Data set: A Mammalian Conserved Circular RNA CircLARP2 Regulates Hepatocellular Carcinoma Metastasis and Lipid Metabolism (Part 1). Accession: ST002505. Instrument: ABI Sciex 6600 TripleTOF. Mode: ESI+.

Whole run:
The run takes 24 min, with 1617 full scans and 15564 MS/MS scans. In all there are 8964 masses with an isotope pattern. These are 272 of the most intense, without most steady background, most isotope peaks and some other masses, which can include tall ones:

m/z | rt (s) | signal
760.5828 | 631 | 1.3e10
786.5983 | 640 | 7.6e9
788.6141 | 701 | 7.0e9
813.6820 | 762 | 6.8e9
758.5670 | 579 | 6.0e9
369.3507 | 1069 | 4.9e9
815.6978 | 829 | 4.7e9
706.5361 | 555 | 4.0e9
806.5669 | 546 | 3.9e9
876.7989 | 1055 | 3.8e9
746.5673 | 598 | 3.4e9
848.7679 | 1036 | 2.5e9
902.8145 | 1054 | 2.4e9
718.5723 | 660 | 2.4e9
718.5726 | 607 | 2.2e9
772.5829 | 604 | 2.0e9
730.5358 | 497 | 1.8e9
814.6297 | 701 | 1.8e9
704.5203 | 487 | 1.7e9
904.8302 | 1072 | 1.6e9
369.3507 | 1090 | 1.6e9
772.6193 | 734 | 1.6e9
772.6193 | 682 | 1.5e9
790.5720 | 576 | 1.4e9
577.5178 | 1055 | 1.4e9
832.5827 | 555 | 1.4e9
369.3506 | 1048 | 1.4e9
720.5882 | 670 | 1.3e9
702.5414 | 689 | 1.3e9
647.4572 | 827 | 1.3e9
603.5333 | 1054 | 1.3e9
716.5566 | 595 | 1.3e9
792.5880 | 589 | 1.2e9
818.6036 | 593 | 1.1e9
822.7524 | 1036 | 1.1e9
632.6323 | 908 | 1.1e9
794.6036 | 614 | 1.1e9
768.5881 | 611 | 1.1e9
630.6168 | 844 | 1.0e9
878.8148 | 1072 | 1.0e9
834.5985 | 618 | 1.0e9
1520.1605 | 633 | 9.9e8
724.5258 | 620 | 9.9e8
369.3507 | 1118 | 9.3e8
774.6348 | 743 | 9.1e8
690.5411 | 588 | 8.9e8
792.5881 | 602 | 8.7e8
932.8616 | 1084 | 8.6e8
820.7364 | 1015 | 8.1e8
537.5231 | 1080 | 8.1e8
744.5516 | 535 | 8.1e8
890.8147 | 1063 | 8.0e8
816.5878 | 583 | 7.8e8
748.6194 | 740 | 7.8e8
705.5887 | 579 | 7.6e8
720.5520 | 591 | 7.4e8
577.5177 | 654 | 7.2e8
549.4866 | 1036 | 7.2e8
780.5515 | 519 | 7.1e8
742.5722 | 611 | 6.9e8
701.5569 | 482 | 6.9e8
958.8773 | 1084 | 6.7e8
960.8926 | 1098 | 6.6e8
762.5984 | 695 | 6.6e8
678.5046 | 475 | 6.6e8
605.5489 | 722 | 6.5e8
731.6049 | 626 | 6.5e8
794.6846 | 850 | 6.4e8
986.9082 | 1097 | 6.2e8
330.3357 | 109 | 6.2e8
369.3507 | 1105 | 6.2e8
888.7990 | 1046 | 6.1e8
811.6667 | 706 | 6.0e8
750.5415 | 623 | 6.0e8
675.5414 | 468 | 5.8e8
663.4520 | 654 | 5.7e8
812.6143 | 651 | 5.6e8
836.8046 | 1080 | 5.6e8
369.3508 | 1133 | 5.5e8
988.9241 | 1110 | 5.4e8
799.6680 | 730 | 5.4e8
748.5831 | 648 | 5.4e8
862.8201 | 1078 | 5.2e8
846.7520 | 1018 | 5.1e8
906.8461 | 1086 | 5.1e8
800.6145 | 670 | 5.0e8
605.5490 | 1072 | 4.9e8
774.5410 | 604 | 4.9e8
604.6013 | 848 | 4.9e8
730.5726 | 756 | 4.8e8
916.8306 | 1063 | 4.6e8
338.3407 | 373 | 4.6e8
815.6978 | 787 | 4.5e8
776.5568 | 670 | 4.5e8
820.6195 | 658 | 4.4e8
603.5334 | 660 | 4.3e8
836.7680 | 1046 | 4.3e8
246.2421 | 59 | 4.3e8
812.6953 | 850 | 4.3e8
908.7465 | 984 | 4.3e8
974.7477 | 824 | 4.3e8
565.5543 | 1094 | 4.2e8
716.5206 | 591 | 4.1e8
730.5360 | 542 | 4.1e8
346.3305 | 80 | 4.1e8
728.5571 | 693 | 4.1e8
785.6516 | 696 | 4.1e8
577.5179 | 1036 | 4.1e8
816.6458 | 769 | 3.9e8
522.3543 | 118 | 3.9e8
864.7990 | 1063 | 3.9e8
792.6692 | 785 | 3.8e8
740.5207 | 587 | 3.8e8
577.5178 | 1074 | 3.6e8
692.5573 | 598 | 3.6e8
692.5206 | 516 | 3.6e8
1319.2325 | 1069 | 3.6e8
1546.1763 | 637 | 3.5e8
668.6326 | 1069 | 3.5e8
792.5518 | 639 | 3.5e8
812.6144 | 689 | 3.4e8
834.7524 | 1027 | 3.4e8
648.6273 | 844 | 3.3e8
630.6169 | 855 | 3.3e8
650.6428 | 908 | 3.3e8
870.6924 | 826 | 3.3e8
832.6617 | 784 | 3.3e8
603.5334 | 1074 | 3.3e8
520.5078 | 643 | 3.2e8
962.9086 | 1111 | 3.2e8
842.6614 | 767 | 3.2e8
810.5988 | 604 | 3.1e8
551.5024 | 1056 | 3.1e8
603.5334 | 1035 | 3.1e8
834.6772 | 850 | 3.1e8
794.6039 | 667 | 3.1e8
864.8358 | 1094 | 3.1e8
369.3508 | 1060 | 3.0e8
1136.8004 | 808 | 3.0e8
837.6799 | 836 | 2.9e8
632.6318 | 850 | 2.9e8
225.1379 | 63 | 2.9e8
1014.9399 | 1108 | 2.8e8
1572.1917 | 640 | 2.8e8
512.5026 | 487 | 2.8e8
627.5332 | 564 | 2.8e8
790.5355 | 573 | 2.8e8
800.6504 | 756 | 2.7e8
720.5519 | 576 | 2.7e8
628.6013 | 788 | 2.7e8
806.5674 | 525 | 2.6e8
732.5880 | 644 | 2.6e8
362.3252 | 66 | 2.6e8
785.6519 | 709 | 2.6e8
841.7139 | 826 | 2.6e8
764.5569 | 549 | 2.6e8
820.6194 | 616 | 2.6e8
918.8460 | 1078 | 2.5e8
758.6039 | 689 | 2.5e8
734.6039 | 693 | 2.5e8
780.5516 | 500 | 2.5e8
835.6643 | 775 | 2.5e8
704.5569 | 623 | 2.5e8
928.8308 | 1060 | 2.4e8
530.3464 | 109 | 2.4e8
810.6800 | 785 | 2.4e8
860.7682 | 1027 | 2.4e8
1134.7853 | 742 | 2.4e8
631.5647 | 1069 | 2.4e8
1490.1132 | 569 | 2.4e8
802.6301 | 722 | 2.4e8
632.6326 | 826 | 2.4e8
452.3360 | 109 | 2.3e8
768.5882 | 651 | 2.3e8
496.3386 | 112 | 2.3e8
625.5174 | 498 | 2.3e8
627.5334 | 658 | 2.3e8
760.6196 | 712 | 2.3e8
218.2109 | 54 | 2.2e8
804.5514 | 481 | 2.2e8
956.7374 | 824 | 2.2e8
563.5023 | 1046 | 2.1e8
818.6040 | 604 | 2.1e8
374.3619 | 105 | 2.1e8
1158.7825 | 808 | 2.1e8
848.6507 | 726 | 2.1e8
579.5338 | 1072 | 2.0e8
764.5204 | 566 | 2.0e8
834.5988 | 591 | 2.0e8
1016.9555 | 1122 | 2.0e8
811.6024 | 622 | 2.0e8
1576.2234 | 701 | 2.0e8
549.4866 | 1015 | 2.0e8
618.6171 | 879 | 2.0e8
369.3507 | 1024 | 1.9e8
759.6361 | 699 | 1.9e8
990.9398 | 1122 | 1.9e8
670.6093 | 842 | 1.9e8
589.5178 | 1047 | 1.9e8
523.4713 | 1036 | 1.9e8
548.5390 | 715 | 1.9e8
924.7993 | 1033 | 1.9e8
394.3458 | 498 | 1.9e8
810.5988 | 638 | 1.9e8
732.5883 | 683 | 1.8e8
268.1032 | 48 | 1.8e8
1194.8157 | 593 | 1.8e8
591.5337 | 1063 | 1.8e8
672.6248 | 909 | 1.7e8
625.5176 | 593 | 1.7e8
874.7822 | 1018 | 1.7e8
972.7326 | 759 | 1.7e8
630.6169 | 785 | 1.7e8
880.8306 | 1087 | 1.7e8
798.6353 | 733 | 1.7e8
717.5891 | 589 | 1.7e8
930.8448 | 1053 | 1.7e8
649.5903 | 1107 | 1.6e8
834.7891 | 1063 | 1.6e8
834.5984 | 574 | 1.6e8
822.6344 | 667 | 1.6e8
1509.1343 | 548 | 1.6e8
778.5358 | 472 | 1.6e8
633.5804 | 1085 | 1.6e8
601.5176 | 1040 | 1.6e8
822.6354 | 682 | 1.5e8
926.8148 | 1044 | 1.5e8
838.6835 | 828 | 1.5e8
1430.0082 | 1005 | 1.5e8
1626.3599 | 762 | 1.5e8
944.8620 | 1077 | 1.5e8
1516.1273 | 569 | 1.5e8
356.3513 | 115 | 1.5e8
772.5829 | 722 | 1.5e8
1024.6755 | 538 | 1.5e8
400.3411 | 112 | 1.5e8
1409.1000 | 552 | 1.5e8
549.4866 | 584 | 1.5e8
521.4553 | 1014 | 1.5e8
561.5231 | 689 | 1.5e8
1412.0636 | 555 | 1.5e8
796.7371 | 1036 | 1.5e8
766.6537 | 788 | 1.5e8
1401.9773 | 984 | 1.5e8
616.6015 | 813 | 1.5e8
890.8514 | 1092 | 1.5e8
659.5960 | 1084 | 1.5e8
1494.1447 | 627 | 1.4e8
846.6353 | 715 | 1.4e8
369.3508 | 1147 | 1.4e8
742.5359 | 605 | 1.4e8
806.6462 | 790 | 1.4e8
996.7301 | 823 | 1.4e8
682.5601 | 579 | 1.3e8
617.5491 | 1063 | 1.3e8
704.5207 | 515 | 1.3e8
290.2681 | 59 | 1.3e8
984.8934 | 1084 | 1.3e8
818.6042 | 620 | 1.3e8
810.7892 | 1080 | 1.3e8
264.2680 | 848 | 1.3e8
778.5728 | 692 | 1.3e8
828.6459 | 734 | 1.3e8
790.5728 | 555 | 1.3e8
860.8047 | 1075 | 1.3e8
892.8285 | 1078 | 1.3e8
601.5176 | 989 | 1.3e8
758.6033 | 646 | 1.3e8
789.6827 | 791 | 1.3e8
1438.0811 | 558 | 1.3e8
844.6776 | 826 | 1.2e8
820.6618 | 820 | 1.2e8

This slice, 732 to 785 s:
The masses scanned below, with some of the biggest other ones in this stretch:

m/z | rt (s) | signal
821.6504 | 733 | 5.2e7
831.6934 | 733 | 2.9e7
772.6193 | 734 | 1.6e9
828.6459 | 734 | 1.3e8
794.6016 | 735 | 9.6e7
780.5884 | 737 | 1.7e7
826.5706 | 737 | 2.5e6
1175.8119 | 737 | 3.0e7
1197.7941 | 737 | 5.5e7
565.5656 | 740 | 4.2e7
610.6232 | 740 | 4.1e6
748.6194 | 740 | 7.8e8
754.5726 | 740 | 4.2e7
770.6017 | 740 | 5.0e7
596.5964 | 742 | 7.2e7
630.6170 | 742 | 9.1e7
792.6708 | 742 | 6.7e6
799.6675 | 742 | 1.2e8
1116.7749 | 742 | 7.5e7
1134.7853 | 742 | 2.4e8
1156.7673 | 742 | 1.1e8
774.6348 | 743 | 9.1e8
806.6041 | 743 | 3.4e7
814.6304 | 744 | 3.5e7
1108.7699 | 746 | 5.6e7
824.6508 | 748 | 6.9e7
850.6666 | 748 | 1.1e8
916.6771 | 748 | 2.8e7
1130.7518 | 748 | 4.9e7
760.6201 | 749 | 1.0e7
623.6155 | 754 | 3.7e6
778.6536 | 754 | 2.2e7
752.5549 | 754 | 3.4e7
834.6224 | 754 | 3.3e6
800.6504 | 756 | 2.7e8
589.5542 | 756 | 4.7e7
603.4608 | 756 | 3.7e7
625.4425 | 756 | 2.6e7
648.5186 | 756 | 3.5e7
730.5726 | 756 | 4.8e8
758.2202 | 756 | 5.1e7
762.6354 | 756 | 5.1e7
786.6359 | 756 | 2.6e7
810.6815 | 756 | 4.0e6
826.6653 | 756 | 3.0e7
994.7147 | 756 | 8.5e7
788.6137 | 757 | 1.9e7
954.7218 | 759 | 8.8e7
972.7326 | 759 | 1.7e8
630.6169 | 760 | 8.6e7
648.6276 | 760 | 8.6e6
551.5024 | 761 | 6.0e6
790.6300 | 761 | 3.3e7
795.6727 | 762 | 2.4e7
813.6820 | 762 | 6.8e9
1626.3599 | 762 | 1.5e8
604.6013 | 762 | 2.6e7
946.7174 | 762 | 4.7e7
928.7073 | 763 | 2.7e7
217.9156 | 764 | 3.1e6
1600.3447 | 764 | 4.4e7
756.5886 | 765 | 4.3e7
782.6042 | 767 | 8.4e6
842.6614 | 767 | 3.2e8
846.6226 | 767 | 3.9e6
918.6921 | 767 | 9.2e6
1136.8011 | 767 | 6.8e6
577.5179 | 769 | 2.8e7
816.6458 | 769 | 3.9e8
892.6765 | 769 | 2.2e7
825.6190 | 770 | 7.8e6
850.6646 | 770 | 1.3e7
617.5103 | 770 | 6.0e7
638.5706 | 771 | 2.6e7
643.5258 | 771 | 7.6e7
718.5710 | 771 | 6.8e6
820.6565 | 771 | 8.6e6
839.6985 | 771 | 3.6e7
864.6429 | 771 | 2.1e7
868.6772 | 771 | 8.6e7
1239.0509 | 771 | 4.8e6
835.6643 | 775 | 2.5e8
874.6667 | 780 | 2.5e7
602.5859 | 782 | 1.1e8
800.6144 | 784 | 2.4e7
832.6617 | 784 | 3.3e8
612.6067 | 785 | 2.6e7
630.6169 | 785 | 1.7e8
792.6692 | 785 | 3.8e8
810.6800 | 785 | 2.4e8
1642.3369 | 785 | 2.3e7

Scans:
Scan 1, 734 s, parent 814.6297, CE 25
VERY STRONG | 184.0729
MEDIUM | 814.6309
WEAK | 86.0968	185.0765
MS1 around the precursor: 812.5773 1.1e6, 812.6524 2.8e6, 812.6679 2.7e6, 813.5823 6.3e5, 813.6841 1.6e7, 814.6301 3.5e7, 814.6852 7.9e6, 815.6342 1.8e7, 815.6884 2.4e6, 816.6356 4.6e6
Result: C46H89NO8P+; most likely C46H88NO8P as [M+H]+. No structure assigned. Estimated probability 1.00. Class: Glycerophospholipids.
Peak formulas, by exact mass: m/z 184.0729 C5H15NO4P+; m/z 814.6309 precursor

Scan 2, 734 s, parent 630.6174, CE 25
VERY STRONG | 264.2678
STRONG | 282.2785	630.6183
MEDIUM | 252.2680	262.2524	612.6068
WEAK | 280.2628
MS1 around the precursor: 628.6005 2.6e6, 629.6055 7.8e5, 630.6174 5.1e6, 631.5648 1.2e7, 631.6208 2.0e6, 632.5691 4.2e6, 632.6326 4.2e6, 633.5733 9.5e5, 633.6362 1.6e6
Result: Composition C42H80NO2+; not identified further. Estimated probability 1.00. Class: Sphingolipids.
Peak formulas, by exact mass: m/z 252.2680 C17H34N+; m/z 262.2524 C18H32N+; m/z 264.2678 C18H34N+; m/z 282.2785 C18H36NO+; m/z 612.6068 C42H78NO+; m/z 630.6183 precursor

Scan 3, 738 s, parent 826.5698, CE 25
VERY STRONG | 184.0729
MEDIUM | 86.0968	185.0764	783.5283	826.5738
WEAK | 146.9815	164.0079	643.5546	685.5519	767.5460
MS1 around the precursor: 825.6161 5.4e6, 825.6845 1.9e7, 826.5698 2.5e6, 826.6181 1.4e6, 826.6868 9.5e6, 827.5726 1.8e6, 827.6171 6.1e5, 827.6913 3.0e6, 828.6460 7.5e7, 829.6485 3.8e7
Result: Probably PC 36:1, C44H86NO8P, as [M+K]+. This ion alone may not settle the call. Estimated probability 0.88. The spectrum may be mixed.
Peak formulas, by exact mass: m/z 86.0968 C5H12N+; m/z 783.5283 C42H81KO8P+; m/z 826.5738 precursor

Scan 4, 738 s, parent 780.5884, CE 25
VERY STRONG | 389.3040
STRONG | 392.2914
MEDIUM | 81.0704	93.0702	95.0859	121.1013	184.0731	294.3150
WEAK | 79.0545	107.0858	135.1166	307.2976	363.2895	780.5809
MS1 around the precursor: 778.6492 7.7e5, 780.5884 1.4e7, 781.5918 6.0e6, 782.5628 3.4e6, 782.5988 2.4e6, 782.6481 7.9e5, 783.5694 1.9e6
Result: Composition C45H83NO7P+; not identified further.

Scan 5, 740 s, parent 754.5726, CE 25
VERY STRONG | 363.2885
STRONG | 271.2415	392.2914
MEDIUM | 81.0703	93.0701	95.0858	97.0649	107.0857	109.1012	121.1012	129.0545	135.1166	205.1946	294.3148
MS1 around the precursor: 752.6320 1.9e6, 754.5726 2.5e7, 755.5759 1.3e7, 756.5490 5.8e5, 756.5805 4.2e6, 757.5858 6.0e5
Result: Composition C43H81NO7P+; not identified further.

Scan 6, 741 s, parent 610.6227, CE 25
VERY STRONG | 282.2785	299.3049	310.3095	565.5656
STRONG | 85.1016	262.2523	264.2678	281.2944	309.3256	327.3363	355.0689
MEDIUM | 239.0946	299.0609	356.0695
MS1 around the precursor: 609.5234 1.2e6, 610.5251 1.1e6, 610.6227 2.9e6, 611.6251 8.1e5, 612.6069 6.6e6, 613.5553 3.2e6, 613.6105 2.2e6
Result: Neutral losses: C2H7N to 565.5656. Low-mass fragments fit 85.1016 C6H13+.

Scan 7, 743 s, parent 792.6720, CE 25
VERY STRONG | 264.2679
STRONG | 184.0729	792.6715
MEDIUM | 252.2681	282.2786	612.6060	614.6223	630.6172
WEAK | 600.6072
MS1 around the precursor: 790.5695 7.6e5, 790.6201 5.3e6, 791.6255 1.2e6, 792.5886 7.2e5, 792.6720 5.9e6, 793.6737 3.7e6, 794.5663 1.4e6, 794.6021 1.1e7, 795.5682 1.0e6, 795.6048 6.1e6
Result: Tentatively the lipid HexCer 42:2;O2 (C48H91NO8, [M+H-H2O]+). Estimated probability 0.58.
Peak formulas, by exact mass: m/z 252.2681 C17H34N+; m/z 264.2679 C18H34N+; m/z 282.2786 C18H36NO+; m/z 614.6223 C42H80NO+; m/z 630.6172 C42H80NO2+; m/z 792.6715 precursor

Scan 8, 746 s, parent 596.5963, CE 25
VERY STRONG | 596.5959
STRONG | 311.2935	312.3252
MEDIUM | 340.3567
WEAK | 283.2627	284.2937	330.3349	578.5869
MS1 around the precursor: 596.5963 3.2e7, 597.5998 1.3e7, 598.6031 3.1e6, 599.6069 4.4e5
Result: Composition C38H78NO3+; not identified further.

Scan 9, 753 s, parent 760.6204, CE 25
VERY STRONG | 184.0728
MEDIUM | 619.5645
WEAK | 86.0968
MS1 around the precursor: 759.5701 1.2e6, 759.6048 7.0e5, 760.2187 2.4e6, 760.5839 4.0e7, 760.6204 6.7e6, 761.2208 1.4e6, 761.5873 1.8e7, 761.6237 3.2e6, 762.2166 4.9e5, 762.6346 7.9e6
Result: [M+H]+ of PC O-35:1, C43H86NO7P. Estimated probability 0.92.
Peak formulas, by exact mass: m/z 184.0728 C5H15NO4P+

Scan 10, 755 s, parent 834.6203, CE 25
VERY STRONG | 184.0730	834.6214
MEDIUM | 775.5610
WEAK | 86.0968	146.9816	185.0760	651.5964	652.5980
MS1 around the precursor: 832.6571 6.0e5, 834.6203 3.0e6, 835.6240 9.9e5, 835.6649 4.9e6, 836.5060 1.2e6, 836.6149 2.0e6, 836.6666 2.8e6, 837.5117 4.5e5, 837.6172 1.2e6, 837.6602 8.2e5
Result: C45H89NO10P+; most likely C45H88NO10P as [M+H]+. No structure assigned. Estimated probability 0.78. Class: Glycerophospholipids.
Peak formulas, by exact mass: m/z 86.0968 C5H12N+; m/z 184.0730 C5H15NO4P+; m/z 834.6214 precursor

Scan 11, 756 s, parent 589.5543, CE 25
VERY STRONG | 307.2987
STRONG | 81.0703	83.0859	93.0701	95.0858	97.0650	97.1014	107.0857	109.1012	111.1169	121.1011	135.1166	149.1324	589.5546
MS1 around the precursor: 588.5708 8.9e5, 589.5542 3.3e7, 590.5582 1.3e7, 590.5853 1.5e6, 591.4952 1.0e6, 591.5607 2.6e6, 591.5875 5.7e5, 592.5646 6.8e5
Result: C39H73O3+; most likely C39H72O3 as [M+H]+. No structure assigned. Estimated probability 0.88.
Peak formulas, by exact mass: m/z 81.0703 C6H9+; m/z 83.0859 C6H11+; m/z 93.0701 C7H9+; m/z 95.0858 C7H11+; m/z 97.0650 C6H9O+; m/z 97.1014 C7H13+; m/z 107.0857 C8H11+; m/z 109.1012 C8H13+; m/z 111.1169 C8H15+; m/z 121.1011 C9H13+; m/z 135.1166 C10H15+; m/z 149.1324 C11H17+; m/z 589.5546 precursor

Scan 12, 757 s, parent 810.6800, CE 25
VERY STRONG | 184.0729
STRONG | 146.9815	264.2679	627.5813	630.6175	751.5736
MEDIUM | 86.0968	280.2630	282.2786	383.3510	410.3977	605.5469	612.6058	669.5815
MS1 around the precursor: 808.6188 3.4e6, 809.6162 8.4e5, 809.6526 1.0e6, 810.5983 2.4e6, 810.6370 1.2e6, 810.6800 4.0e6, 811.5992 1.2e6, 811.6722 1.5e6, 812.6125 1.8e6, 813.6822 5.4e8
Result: The fragments point to hexosylceramide: HexCer 18:1;O2/24:1, C48H91NO8, [M+H]+. Double-bond positions are not determined.
Peak formulas, by exact mass: m/z 264.2679 C18H34N+; m/z 280.2630 C18H34NO+; m/z 282.2786 C18H36NO+; m/z 630.6175 C42H80NO2+

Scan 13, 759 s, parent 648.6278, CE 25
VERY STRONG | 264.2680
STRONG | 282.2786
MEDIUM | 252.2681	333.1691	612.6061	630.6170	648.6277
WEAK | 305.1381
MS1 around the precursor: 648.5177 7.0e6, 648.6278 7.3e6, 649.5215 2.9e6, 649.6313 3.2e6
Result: [M+H]+ of Cer 18:1;O2/24:1, C42H81NO3 (rule-based lipid annotation). Double-bond positions are not determined.
Peak formulas, by exact mass: m/z 252.2681 C17H34N+; m/z 264.2680 C18H34N+; m/z 282.2786 C18H36NO+; m/z 630.6170 C42H80NO2+; m/z 648.6277 precursor

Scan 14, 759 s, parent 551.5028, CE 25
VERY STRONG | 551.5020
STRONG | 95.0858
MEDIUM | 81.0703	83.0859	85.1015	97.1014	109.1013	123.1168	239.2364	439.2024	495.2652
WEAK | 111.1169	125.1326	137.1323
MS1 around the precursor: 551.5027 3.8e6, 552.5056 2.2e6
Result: Composition C35H67O4+; not identified further. Estimated probability 1.00. Class: Glycerolipids.
Peak formulas, by exact mass: m/z 81.0703 C6H9+; m/z 83.0859 C6H11+; m/z 85.1015 C6H13+; m/z 95.0858 C7H11+; m/z 97.1014 C7H13+; m/z 109.1013 C8H13+; m/z 111.1169 C8H15+; m/z 123.1168 C9H15+; m/z 125.1326 C9H17+; m/z 137.1323 C10H17+; m/z 239.2364 C16H31O+; m/z 551.5020 precursor

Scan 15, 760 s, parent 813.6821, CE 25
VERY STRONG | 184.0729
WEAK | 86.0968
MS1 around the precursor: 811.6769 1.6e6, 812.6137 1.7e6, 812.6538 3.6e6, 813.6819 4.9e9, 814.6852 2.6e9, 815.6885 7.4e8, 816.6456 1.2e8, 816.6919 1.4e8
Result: C47H94N2O6P+; most likely C47H93N2O6P as [M+H]+. No structure assigned. Estimated probability 0.99. Class: Sphingolipids.
Peak formulas, by exact mass: m/z 184.0729 C5H15NO4P+

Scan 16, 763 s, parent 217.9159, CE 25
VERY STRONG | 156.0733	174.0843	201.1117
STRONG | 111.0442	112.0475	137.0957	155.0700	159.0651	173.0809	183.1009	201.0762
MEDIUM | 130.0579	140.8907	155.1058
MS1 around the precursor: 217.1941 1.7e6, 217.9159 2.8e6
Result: Unassigned.

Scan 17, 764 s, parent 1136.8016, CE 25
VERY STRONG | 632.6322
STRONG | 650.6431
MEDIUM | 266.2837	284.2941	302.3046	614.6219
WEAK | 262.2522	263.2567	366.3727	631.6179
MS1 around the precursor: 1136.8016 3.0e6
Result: Composition C60H114NO18+; not identified further.

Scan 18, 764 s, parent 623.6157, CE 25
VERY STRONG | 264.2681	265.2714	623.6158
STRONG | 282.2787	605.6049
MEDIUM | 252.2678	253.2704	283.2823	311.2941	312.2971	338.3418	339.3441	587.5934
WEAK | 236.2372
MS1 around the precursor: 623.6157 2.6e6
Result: Composition C40H80NO3+; not identified further. What was isolated is the M+1 isotope of that ion.

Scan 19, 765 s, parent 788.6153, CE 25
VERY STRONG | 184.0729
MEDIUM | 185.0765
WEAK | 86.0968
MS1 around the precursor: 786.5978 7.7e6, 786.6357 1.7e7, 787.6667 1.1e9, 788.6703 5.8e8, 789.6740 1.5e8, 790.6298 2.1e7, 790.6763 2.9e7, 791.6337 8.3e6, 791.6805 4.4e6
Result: C44H87NO8P+; most likely C44H86NO8P as [M+H]+. No structure assigned. Estimated probability 0.99. Class: Glycerophospholipids.
Peak formulas, by exact mass: m/z 184.0729 C5H15NO4P+

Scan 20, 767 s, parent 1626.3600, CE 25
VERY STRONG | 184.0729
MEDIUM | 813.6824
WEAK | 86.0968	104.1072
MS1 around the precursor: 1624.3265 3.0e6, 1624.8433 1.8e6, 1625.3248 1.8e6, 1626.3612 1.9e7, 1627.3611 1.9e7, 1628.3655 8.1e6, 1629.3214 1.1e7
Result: Elutes with scan 15, and the two masses fit one molecule, C47H93N2O6P, as [M+H]+ there and [2M+H]+ here. [2M+H]+ of SM 42:2;O2, C47H93N2O6P. This ion alone may not settle the call. Estimated probability 0.93.
Peak formulas, by exact mass: m/z 184.0729 C5H15NO4P+

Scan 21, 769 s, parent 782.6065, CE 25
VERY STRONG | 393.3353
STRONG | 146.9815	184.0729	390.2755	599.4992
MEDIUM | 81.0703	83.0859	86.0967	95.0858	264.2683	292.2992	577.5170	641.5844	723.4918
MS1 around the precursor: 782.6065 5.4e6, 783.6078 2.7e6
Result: Composition C45H85NO7P+; not identified further.

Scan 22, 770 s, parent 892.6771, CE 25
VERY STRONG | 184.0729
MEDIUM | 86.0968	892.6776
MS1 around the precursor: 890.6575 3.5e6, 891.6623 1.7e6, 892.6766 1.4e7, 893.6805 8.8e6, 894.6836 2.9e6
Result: [M+H]+ of PC 44:5, C52H94NO8P. Estimated probability 0.94.
Peak formulas, by exact mass: m/z 86.0968 C5H12N+; m/z 184.0729 C5H15NO4P+; m/z 892.6776 precursor

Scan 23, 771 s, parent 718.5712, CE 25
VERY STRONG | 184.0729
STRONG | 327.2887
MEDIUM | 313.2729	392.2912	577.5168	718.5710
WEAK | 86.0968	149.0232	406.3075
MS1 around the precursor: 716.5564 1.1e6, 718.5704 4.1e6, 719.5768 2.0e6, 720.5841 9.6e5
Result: [M+H]+ of PC O-32:1, C40H80NO7P (rule-based lipid annotation).
Peak formulas, by exact mass: m/z 184.0729 C5H15NO4P+; m/z 327.2887 C20H39O3+; m/z 718.5710 precursor

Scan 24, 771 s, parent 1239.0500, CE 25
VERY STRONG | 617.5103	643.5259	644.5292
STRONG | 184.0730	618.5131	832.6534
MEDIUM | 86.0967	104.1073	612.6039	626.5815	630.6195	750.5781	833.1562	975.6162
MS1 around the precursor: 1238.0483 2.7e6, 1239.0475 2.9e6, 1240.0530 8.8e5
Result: Low-mass fragments fit 104.1073 C5H14NO+, 86.0967 C5H12N+.

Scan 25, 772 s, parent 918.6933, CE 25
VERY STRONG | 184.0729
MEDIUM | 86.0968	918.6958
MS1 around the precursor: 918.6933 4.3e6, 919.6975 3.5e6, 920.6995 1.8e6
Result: C54H97NO8P+; most likely C54H96NO8P as [M+H]+. No structure assigned. Estimated probability 1.00. Class: Glycerophospholipids.
Peak formulas, by exact mass: m/z 86.0968 C5H12N+; m/z 184.0729 C5H15NO4P+; m/z 918.6958 precursor

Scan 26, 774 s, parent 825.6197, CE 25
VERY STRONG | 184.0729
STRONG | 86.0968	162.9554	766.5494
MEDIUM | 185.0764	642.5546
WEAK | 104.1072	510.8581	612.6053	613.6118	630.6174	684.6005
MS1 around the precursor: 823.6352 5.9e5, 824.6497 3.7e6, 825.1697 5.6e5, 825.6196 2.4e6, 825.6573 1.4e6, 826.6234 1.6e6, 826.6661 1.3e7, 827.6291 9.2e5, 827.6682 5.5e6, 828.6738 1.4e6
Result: Best ion formula, uncertain: C47H87NO8P+.

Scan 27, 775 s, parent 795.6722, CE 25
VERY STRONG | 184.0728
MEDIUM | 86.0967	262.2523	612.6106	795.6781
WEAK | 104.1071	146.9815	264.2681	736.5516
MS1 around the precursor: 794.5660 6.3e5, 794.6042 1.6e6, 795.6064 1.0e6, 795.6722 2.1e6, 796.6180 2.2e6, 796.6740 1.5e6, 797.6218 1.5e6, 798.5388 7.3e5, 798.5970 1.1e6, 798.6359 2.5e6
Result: Comes out with scan 20, and together they fit one molecule, C47H93N2O6P, as [2M+H]+ there and [M+H-H2O]+ here. That would make the ion C47H92N2O5P+.
Peak formulas, by exact mass: m/z 86.0967 C5H12N+; m/z 184.0728 C5H15NO4P+; m/z 262.2523 C18H32N+; m/z 795.6781 precursor

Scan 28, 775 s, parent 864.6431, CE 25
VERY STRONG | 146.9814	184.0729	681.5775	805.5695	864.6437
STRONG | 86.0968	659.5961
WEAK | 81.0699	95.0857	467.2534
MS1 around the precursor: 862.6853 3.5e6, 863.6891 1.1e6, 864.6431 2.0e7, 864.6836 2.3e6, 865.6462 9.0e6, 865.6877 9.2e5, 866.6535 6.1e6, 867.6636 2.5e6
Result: Best ion formula, uncertain: C48H92NNaO8P+. Estimated probability 0.87. Class: Glycerophospholipids.
Peak formulas, by exact mass: m/z 86.0968 C5H12N+; m/z 146.9814 C2H5NaO4P+; m/z 864.6437 precursor

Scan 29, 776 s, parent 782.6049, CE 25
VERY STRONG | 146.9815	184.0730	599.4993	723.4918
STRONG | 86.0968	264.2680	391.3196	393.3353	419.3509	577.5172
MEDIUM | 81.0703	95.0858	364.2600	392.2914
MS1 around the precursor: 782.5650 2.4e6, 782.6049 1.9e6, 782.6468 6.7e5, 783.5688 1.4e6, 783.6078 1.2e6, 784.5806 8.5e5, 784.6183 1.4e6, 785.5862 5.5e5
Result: Best ion formula, uncertain: C45H85NO7P+. The spectrum may be mixed.

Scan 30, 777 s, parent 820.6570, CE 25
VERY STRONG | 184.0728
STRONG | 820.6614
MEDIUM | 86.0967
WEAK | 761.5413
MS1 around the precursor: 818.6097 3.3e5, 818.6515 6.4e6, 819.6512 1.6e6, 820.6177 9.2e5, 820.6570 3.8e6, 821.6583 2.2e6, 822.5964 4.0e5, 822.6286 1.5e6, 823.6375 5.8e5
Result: Best ion formula, uncertain: C47H92NNaO6P+. This ion alone may not settle the call. Estimated probability 0.55.
Peak formulas, by exact mass: m/z 86.0967 C5H12N+; m/z 820.6614 precursor

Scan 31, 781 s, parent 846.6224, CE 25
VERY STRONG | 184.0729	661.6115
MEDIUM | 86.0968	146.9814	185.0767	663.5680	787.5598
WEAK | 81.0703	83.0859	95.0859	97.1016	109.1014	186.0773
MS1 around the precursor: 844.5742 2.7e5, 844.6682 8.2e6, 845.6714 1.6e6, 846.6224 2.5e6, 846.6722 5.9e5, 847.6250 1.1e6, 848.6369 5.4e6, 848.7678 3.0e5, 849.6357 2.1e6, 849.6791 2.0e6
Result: C46H89NO10P+; most likely C46H88NO10P as [M+H]+. No structure assigned. Estimated probability 0.86. Class: Glycerophospholipids.
Peak formulas, by exact mass: m/z 86.0968 C5H12N+; m/z 184.0729 C5H15NO4P+; m/z 661.6115 C43H81O4+; m/z 663.5680 C38H80O6P+

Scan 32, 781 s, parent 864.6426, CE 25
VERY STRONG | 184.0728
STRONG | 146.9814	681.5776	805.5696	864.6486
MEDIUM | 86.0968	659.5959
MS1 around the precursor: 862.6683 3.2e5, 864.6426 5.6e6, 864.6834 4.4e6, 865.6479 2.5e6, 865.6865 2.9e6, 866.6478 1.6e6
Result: Best ion formula, uncertain: C48H92NNaO8P+. Estimated probability 0.87. Class: Glycerophospholipids.
Peak formulas, by exact mass: m/z 86.0968 C5H12N+; m/z 146.9814 C2H5NaO4P+; m/z 681.5776 C43H78NaO4+; m/z 864.6486 precursor

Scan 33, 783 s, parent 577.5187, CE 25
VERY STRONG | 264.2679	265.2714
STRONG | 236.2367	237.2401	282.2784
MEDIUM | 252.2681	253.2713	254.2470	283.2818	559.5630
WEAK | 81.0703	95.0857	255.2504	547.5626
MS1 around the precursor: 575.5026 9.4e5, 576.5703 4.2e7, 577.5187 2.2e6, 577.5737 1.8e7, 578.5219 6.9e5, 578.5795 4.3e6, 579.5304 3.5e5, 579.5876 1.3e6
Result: Best ion formula, uncertain: C37H69O4+. This spectrum alone may not be enough to confirm it. Some main peaks are unassigned, so the spectrum may be mixed. The spectrum may be mixed.

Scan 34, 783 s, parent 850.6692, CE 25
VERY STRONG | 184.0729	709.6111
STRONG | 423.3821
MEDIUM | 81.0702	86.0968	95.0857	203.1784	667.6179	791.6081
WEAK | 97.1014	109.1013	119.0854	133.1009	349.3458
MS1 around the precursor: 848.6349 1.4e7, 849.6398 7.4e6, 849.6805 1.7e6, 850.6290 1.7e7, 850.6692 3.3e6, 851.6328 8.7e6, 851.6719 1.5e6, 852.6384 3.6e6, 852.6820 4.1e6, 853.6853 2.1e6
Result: Low-mass fragments fit 95.0857 C7H11+, 86.0968 C5H12N+. The spectrum may be mixed.

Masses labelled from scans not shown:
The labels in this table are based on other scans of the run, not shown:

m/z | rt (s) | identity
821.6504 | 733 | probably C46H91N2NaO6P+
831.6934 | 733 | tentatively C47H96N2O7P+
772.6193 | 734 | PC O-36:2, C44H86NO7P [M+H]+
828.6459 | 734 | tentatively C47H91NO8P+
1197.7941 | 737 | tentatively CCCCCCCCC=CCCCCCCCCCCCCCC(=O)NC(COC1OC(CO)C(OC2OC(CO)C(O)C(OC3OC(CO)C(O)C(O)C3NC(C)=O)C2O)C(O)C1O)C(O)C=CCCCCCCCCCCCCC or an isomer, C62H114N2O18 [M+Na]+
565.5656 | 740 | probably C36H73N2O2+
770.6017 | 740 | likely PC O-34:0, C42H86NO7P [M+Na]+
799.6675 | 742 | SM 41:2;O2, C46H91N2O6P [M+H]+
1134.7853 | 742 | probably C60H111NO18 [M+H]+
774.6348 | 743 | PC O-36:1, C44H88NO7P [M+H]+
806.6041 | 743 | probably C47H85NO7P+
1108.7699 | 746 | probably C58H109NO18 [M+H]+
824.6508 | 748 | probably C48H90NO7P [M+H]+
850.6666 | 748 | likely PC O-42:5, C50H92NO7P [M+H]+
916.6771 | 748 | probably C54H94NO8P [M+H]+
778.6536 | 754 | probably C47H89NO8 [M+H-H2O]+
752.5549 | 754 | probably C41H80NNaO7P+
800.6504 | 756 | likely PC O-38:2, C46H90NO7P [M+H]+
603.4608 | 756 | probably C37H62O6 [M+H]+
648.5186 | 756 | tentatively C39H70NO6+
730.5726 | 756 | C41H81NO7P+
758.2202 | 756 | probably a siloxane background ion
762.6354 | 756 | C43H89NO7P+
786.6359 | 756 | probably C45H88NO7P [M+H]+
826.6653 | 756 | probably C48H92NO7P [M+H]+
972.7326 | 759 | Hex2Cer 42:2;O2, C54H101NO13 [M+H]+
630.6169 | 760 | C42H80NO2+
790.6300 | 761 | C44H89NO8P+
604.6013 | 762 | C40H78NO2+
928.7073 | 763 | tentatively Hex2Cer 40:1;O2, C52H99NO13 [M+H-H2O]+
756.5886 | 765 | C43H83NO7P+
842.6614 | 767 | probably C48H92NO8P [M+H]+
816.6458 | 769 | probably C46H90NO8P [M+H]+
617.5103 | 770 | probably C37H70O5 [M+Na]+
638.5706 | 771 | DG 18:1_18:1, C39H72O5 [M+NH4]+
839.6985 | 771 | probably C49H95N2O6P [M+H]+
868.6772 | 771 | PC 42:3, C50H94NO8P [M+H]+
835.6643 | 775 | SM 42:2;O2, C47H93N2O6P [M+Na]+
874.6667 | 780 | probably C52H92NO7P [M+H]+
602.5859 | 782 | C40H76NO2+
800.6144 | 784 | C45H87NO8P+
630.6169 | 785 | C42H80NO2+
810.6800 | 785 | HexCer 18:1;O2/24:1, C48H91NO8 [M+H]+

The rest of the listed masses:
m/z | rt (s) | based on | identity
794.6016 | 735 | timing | probably [M+Na]+ of the molecule that gives 772.6193 (PC O-36:2)
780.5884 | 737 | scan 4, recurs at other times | probably C45H83NO7P+ (perhaps background, or a peak's tail)
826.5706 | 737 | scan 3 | likely PC 36:1, C44H86NO8P [M+K]+ (the spectrum may be mixed)
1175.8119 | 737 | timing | probably [M+H]+ of the molecule that gives 1197.7941 (C62H114N2O18)
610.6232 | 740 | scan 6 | unknown
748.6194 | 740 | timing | probably [M+H]+ of the molecule that gives 770.6017 (likely PC O-34:0)
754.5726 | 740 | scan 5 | probably C43H81NO7P+
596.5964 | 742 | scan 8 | probably C38H78NO3+
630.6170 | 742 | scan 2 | C42H80NO2+
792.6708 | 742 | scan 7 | tentatively HexCer 42:2;O2, C48H91NO8 [M+H-H2O]+
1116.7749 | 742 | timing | probably [M+H-H2O]+ of the molecule that gives 1134.7853 (C60H111NO18)
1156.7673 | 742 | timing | probably [M+Na]+ of the molecule that gives 1134.7853 (C60H111NO18)
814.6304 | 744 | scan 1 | probably C46H88NO8P [M+H]+
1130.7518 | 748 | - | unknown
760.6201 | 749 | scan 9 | PC O-35:1, C43H86NO7P [M+H]+
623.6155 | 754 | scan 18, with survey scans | probably an isotope peak of 622.6121
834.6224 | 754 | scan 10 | probably C45H88NO10P [M+H]+
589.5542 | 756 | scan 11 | probably C39H72O3 [M+H]+
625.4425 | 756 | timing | probably [M+Na]+ of the molecule that gives 603.4608 (C37H62O6)
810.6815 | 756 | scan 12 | HexCer 18:1;O2/24:1, C48H91NO8 [M+H]+
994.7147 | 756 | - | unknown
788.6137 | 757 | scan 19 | probably C44H86NO8P [M+H]+
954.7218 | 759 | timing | probably [M+H-H2O]+ of the molecule that gives 972.7326 (Hex2Cer 42:2;O2)
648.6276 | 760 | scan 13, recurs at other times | Cer 18:1;O2/24:1, C42H81NO3 [M+H]+ (perhaps background, or a peak's tail)
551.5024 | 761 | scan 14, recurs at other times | C35H67O4+ (perhaps background, or a peak's tail)
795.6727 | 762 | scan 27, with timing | probably [M+H-H2O]+ of the molecule that gives 1626.3599 (likely SM 42:2;O2)
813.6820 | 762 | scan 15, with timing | probably [M+H]+ of the molecule that gives 1626.3599 (likely SM 42:2;O2)
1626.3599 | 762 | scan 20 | likely SM 42:2;O2, C47H93N2O6P [2M+H]+
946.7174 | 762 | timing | probably [M+H]+ of the molecule that gives 928.7073 (tentatively Hex2Cer 40:1;O2)
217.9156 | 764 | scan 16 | unknown
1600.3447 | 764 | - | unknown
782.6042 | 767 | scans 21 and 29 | probably C45H85NO7P+
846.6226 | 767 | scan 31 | probably C46H88NO10P [M+H]+
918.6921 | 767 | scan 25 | probably C54H96NO8P [M+H]+
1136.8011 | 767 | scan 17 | probably C60H114NO18+
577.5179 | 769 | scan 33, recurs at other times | tentatively C37H69O4+ (the spectrum may be mixed) (perhaps background, or a peak's tail)
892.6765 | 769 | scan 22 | PC 44:5, C52H94NO8P [M+H]+
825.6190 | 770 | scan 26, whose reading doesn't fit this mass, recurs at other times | unknown (perhaps background, or a peak's tail)
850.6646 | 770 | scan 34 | unknown
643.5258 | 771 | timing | probably [M+Na]+ of the molecule that gives 638.5706 (DG 18:1_18:1)
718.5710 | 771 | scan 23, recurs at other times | PC O-32:1, C40H80NO7P [M+H]+ (perhaps background, or a peak's tail)
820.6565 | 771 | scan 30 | tentatively C47H92NNaO6P+
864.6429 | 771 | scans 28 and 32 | tentatively C48H92NNaO8P+
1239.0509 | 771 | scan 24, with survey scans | probably an isotope peak of 1238.0471
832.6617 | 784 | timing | probably [M+Na]+ of the molecule that gives 810.6800 (HexCer 18:1;O2/24:1)
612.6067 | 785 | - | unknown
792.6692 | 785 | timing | probably [M+H-H2O]+ of the molecule that gives 810.6800 (HexCer 18:1;O2/24:1)
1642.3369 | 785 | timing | probably [2M+Na]+ of the molecule that gives 810.6800 (HexCer 18:1;O2/24:1)

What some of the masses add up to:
- At 734 s, 2 masses probably come from one molecule, PC O-36:2 (C44H86NO7P): 772.6193 [M+H]+ and 794.6016 [M+Na]+.
- At 737 s, 2 masses probably come from one molecule, tentatively CCCCCCCCC=CCCCCCCCCCCCCCC(=O)NC(COC1OC(CO)C(OC2OC(CO)C(O)C(OC3OC(CO)C(O)C(O)C3NC(C)=O)C2O)C(O)C1O)C(O)C=CCCCCCCCCCCCCC or an isomer (C62H114N2O18): 1197.7941 [M+Na]+ and 1175.8119 [M+H]+.
- At 740 s, 2 masses probably come from one molecule, likely PC O-34:0 (C42H86NO7P): 770.6017 [M+Na]+ and 748.6194 [M+H]+.
- At 742 s, 3 masses probably come from one molecule, C60H111NO18: 1134.7853 [M+H]+, 1156.7673 [M+Na]+ and 1116.7749 [M+H-H2O]+.
- At 756 s, 2 masses probably come from one molecule, C37H62O6: 603.4608 [M+H]+ and 625.4425 [M+Na]+.
- At 759 s, 2 masses probably come from one molecule, Hex2Cer 42:2;O2 (C54H101NO13): 972.7326 [M+H]+ and 954.7218 [M+H-H2O]+.
- At 762 s, 3 masses probably come from one molecule, likely SM 42:2;O2 (C47H93N2O6P): 1626.3599 [2M+H]+, 813.6820 [M+H]+ and 795.6727 [M+H-H2O]+.
- At 763 s, 2 masses probably come from one molecule, tentatively Hex2Cer 40:1;O2 (C52H99NO13): 928.7073 [M+H-H2O]+ and 946.7174 [M+H]+.
- At 771 s, 2 masses probably come from one molecule, DG 18:1_18:1 (C39H72O5): 638.5706 [M+NH4]+ and 643.5258 [M+Na]+.
- At 785 s, 4 masses probably come from one molecule, HexCer 18:1;O2/24:1 (C48H91NO8): 810.6800 [M+H]+, 832.6617 [M+Na]+, 792.6692 [M+H-H2O]+ and 1642.3369 [2M+Na]+.